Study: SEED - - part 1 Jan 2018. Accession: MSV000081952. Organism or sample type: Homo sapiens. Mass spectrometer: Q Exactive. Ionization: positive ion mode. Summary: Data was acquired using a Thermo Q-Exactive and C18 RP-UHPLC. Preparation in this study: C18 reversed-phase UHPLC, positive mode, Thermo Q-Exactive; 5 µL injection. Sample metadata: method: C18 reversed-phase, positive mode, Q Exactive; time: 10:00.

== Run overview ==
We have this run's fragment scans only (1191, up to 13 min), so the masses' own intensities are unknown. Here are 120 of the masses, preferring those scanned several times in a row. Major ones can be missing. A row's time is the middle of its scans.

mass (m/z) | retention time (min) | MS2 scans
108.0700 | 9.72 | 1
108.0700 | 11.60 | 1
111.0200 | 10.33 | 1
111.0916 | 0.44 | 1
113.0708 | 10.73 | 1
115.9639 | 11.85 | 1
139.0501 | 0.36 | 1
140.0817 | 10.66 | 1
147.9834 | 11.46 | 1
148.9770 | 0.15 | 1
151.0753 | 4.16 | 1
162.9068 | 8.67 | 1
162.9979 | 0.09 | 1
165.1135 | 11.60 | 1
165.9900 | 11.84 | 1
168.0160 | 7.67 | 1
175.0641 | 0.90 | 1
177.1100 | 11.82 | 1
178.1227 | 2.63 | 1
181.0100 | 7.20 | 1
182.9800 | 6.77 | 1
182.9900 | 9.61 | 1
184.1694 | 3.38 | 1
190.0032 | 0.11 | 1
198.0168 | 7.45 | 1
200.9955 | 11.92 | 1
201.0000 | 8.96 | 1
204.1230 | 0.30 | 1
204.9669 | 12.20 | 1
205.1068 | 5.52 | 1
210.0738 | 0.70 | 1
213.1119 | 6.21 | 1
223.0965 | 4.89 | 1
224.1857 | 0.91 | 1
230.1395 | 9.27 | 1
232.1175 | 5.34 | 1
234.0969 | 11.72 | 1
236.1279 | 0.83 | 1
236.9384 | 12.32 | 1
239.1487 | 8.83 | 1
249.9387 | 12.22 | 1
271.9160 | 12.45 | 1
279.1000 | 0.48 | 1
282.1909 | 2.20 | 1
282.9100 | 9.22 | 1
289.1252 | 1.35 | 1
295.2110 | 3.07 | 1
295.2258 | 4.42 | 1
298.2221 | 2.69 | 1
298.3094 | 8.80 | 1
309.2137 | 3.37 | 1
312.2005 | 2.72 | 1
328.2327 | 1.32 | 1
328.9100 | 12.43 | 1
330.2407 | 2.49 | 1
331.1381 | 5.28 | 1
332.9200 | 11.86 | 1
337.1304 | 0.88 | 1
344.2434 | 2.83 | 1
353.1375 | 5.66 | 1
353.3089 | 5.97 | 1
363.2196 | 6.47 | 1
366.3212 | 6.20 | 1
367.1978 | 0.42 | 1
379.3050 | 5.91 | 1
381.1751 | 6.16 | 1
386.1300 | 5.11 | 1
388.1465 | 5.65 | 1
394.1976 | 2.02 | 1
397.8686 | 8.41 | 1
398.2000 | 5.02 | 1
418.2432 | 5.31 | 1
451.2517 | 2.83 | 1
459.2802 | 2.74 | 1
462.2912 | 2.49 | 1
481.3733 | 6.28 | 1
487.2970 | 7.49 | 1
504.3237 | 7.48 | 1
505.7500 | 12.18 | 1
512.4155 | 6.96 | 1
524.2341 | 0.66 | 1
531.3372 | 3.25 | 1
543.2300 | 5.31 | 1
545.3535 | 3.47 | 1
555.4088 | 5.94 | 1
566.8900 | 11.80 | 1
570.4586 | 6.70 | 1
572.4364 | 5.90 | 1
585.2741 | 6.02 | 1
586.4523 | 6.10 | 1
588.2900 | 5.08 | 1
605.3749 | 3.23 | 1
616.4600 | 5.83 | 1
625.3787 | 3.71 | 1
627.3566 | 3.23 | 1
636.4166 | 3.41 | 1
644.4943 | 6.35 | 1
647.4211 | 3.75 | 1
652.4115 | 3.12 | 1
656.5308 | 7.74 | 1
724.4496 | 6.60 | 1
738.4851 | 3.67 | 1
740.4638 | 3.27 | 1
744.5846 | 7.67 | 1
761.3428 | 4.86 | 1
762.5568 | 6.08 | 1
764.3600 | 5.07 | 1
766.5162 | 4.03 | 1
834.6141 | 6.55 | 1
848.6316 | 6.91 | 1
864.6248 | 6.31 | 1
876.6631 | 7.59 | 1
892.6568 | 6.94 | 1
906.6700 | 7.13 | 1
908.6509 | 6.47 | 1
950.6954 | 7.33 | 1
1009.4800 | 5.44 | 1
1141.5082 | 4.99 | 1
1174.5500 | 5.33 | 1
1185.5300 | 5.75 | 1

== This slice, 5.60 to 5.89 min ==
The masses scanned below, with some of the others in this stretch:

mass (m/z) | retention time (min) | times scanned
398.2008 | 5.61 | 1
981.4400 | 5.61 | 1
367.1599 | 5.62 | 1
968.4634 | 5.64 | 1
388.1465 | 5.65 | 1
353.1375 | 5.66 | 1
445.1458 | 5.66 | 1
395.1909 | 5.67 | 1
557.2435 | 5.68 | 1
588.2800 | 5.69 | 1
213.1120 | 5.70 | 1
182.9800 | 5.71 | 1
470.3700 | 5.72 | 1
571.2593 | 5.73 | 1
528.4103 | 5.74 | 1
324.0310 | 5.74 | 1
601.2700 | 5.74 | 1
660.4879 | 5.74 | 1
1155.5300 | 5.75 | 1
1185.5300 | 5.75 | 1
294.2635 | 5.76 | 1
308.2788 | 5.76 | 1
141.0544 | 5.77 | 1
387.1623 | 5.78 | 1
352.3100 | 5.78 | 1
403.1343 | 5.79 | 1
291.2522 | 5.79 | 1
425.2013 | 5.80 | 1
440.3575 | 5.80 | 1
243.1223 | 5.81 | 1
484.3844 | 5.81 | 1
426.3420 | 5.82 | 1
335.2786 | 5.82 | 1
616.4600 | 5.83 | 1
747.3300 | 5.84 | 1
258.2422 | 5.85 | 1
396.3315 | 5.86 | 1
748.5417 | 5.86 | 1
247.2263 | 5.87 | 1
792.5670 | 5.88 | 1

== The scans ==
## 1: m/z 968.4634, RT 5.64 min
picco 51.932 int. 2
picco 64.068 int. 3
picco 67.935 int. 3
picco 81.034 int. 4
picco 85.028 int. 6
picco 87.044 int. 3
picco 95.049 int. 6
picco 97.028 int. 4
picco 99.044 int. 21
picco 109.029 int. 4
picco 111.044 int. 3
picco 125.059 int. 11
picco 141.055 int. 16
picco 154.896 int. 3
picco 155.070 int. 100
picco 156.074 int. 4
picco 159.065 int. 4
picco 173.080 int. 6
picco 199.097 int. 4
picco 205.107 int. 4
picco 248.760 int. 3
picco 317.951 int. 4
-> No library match. Formula: undetermined. By mass alone: 95.049 C6H7O+, 85.028 C4H5O2+.

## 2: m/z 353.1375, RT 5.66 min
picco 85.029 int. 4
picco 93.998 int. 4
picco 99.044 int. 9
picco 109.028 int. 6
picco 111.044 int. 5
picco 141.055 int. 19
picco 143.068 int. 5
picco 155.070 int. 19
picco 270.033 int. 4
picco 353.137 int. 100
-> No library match. Formula: undetermined. By mass alone: 155.070 C8H11O3+, 141.055 C7H9O3+, 111.044 C6H7O2+, 109.028 C6H5O2+, 99.044 C5H7O2+.

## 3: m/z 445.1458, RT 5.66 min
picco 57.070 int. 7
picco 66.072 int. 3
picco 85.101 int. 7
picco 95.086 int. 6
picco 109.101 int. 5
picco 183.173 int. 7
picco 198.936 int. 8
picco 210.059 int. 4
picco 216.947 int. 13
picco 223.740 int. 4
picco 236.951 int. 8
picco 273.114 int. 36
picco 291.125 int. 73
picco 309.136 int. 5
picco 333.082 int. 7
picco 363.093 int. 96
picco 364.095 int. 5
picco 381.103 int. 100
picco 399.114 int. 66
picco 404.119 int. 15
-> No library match. Formula: undetermined. By mass alone: 95.086 C7H11+, 85.101 C6H13+, 57.070 C4H9+.

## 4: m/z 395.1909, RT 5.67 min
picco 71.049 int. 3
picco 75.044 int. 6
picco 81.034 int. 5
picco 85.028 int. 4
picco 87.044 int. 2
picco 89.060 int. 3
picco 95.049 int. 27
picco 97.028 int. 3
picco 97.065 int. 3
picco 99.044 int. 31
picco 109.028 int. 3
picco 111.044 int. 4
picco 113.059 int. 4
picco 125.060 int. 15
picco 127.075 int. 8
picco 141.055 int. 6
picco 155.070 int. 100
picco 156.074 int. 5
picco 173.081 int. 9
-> C17H31O10+; most likely C17H30O10 as [M+H]+. No structure assigned.
Candidates for C17H30O10 [M+H]+, with the chance of each:
- 10% COCC1OC(OC2C3COC(O3)C(OC)C2OC)C(OC)C(OC)C1O (in silico)
- 3% COCC1OC(OC2C3COC(O3)C(O)C2OC)C(OC)C(OC)C1OC (in silico)
- 3% COCC1OC(OC2C=C(OC)C(O)OC2CO)C(OC)C(OC)C1OC
- 3% COCC1OC(OC2C3COC(O3)C(OC)C2OC)C(O)C(OC)C1OC (in silico)
- 81% not listed

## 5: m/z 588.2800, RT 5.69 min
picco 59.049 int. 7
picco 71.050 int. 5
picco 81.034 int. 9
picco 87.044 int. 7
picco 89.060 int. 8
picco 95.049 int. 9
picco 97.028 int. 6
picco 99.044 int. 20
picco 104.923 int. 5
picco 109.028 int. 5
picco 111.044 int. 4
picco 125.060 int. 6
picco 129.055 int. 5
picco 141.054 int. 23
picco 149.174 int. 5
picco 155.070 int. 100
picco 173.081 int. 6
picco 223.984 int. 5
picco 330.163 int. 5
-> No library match. Tentative formulas, best first: C31H42NO10+ 0.69. Top candidate: [M+NH4]+ of C31H38O10. By mass alone: 155.070 C8H11O3+, 89.060 C4H9O2+, 87.044 C4H7O2+, 81.034 C5H5O+, 59.049 C3H7O+.

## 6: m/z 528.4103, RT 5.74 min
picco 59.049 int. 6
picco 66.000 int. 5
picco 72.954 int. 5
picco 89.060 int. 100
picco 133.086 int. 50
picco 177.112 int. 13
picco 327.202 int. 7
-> C26H58NO9+; most likely C26H54O9 as [M+NH4]+. No structure assigned.
Candidates for C26H54O9 [M+NH4]+, with the chance of each:
- 15% CCCCCCCCCCC(O)COCCOCCOCCOCCOCCOCCOCCO
- 5% OCCCCCCCCCCCCOCCOCCOCCOCCOCCOCCOCCO (in silico)
- 3% CCCCCCCCCCCC(O)OCCOCCOCCOCCOCCOCCOCCO (in silico)
- 77% not listed

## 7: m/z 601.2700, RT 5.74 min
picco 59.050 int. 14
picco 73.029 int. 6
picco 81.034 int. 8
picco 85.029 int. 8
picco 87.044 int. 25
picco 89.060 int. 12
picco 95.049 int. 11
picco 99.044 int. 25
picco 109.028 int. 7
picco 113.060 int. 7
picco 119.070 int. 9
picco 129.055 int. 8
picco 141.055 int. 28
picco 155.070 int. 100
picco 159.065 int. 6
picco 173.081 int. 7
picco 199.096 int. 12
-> Tentative composition C25H45O16+.

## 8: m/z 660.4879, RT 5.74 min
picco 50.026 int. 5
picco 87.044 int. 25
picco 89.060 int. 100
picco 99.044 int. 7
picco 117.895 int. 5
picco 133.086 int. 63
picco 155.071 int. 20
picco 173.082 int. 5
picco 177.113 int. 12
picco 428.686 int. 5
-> C32H70NO12+; most likely C32H66O12 as [M+NH4]+. No structure assigned.
Candidates for C32H66O12 [M+NH4]+, with the chance of each:
- 47% CCCCCCCCCCOCCOCCOCCOCCOCCOCCOCCOCCOCCOCCOCCO
- 53% not listed

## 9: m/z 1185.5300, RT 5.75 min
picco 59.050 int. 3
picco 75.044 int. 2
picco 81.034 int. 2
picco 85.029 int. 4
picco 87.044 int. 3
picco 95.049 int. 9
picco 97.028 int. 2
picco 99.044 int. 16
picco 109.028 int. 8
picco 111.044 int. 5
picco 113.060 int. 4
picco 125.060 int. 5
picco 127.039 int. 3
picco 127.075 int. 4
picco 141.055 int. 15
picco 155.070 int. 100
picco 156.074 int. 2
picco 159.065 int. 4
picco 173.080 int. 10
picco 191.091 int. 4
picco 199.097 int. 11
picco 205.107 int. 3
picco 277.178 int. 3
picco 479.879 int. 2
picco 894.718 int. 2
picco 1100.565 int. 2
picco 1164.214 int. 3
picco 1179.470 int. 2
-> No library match. Formula: undetermined. By mass alone: 155.070 C8H11O3+, 141.055 C7H9O3+, 95.049 C6H7O+.

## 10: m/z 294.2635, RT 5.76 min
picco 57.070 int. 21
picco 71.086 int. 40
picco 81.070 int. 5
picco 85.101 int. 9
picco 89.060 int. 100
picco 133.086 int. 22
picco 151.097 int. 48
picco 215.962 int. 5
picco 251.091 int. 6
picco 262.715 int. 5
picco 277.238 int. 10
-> C15H36NO4+; most likely C15H32O4 as [M+NH4]+. No structure assigned. Class: Organooxygen compounds.
Candidates for C15H32O4 [M+NH4]+, with the chance of each:
- 49% 2-[2-(2-nonoxyethoxy)ethoxy]ethanol, CCCCCCCCCOCCOCCOCCO
- 4% 2-[2-[2-(7-methyloctoxy)ethoxy]ethoxy]ethanol, CC(C)CCCCCCOCCOCCOCCO
- 4% 2-[2-[2-(6-methyloctoxy)ethoxy]ethoxy]ethanol, CCC(C)CCCCCOCCOCCOCCO
- 43% not listed

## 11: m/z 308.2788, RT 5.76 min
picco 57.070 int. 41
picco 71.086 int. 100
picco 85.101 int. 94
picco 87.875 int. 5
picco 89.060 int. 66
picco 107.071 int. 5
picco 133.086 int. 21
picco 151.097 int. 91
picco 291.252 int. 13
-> C16H38NO4+; most likely C16H34O4 as [M+NH4]+. No structure assigned.
Candidates for C16H34O4 [M+NH4]+, with the chance of each:
- 49% 2-[2-(2-decoxyethoxy)ethoxy]ethanol, CCCCCCCCCCOCCOCCOCCO
- 14% 2-[2-[2-(8-methylnonoxy)ethoxy]ethoxy]ethanol, CC(C)CCCCCCCOCCOCCOCCO
- 6% 2-[2-[2-(3-methylnonoxy)ethoxy]ethoxy]ethanol, CCCCCCC(C)CCOCCOCCOCCO
- 4% 2-[2-[2-(7-methylnonoxy)ethoxy]ethoxy]ethanol, CCC(C)CCCCCCOCCOCCOCCO
- 27% not listed

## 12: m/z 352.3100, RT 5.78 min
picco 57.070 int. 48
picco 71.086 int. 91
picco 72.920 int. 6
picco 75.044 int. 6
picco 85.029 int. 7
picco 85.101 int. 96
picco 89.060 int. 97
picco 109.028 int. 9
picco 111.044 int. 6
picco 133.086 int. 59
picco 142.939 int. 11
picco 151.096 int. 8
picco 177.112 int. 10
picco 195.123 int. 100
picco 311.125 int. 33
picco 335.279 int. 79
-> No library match. Formula: undetermined. By mass alone: 109.028 C6H5O2+, 89.060 C4H9O2+, 85.101 C6H13+, 71.086 C5H11+, 57.070 C4H9+.

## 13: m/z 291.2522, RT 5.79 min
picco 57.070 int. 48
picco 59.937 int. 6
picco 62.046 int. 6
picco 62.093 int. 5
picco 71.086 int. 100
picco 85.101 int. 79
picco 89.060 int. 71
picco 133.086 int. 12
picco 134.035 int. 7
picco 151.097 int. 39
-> Appears at about the same time as scan 11, and the two masses fit one molecule, C16H34O4, as [M+NH4]+ there and [M+H]+ here. [M+H]+ of C16H34O4; probably 2-[2-(2-decoxyethoxy)ethoxy]ethanol, CCCCCCCCCCOCCOCCOCCO or a near isomer. Class: Organooxygen compounds.

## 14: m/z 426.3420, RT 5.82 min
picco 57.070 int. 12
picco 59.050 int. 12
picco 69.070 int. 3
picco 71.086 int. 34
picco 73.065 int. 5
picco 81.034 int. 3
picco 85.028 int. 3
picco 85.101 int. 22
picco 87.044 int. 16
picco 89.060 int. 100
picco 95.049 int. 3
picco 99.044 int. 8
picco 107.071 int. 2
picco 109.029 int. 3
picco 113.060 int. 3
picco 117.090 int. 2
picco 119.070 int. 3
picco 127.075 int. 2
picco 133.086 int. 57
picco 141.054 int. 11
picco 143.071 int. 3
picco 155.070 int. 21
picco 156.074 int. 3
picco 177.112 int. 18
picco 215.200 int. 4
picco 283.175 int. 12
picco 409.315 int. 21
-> [M+NH4]+ of C21H44O7; a weak lead is CCCCCCCCCOCCOCCOCCOCCOCCOCCO or something close to it.
Candidates for C21H44O7 [M+NH4]+, with the chance of each:
- 37% CCCCCCCCCOCCOCCOCCOCCOCCOCCO
- 4% CC(C)CCCCCCOCCOCCOCCOCCOCCOCCO (in silico)
- 59% not listed

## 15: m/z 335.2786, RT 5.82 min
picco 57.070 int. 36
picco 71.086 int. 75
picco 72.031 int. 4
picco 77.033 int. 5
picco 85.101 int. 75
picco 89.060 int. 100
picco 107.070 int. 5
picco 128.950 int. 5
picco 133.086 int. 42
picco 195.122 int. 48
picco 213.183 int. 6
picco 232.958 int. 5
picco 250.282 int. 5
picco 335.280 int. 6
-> Ion formula C18H39O5+; adduct and structure open. Class: Organooxygen compounds.

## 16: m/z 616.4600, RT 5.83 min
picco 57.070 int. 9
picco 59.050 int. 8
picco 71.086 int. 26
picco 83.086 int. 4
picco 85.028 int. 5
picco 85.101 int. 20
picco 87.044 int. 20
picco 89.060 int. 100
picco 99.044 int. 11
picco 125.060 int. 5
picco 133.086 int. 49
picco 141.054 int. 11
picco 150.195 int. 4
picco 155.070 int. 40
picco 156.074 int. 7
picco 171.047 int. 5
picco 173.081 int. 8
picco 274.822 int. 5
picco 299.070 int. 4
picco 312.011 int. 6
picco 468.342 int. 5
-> C30H66NO11+; most likely C30H62O11 as [M+NH4]+. No structure assigned. Class: Organooxygen compounds.
Candidates for C30H62O11 [M+NH4]+, with the chance of each:
- 48% CCCCCCCCCCOCCOCCOCCOCCOCCOCCOCCOCCOCCOCCO
- 3% CC(C)CCCCCCCOCCOCCOCCOCCOCCOCCOCCOCCOCCOCCO (in silico)
- 49% not listed

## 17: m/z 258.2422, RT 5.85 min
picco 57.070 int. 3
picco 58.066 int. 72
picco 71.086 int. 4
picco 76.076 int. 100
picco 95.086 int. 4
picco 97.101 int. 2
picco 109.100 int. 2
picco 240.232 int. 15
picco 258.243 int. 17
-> C15H32NO2+; most likely C15H31NO2 as [M+H]+. No structure assigned.

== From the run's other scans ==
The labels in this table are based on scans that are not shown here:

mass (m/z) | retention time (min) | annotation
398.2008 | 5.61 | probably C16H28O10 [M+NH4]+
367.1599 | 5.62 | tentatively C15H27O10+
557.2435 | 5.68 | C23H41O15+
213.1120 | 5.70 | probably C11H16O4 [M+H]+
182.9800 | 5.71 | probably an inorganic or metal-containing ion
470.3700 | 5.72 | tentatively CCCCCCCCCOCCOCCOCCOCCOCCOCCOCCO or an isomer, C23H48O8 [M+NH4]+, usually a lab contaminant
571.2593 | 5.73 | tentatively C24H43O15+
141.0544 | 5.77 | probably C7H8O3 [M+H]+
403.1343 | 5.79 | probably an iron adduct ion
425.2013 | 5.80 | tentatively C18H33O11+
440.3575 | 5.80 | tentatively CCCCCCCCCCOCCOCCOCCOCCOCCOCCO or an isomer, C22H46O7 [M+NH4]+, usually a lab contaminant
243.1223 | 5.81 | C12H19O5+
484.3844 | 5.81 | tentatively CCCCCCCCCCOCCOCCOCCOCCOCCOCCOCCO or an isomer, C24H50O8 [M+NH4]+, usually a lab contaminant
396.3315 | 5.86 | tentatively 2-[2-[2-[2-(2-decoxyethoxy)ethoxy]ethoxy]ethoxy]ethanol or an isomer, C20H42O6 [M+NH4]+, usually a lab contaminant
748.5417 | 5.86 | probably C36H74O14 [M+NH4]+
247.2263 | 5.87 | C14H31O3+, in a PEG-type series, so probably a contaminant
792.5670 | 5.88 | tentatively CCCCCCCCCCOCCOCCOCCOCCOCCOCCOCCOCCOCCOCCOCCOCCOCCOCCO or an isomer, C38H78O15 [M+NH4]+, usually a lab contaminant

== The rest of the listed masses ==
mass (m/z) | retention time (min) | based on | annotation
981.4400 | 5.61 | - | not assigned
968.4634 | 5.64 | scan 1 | not assigned
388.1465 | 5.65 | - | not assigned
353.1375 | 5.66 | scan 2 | not assigned
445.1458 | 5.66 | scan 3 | not assigned
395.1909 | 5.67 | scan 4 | probably C17H30O10 [M+H]+
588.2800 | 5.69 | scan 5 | not assigned
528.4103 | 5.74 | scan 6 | probably C26H54O9 [M+NH4]+, in a PEG-type series, so probably a contaminant
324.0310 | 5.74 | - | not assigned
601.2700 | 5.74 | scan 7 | tentatively C25H45O16+
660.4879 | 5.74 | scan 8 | probably C32H66O12 [M+NH4]+
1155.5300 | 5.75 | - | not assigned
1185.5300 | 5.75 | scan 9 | not assigned
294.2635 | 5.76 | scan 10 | probably C15H32O4 [M+NH4]+
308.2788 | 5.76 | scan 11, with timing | probably [M+NH4]+ of the molecule that gives 291.2522 (likely 2-[2-(2-decoxyethoxy)ethoxy]ethanol or an isomer), usually a lab contaminant
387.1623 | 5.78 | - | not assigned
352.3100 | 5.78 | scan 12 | not assigned
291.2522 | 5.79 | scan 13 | likely 2-[2-(2-decoxyethoxy)ethoxy]ethanol or an isomer, C16H34O4 [M+H]+, usually a lab contaminant
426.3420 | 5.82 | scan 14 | tentatively CCCCCCCCCOCCOCCOCCOCCOCCOCCO or an isomer, C21H44O7 [M+NH4]+, usually a lab contaminant
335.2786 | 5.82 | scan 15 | C18H39O5+, in a PEG-type series, so probably a contaminant
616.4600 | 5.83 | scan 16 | probably C30H62O11 [M+NH4]+
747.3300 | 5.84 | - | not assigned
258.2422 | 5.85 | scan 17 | probably C15H31NO2 [M+H]+

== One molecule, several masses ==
- At 5.79 min, 2 masses probably come from one molecule, likely 2-[2-(2-decoxyethoxy)ethoxy]ethanol or an isomer (C16H34O4), usually a lab contaminant: 291.2522 [M+H]+ and 308.2788 [M+NH4]+.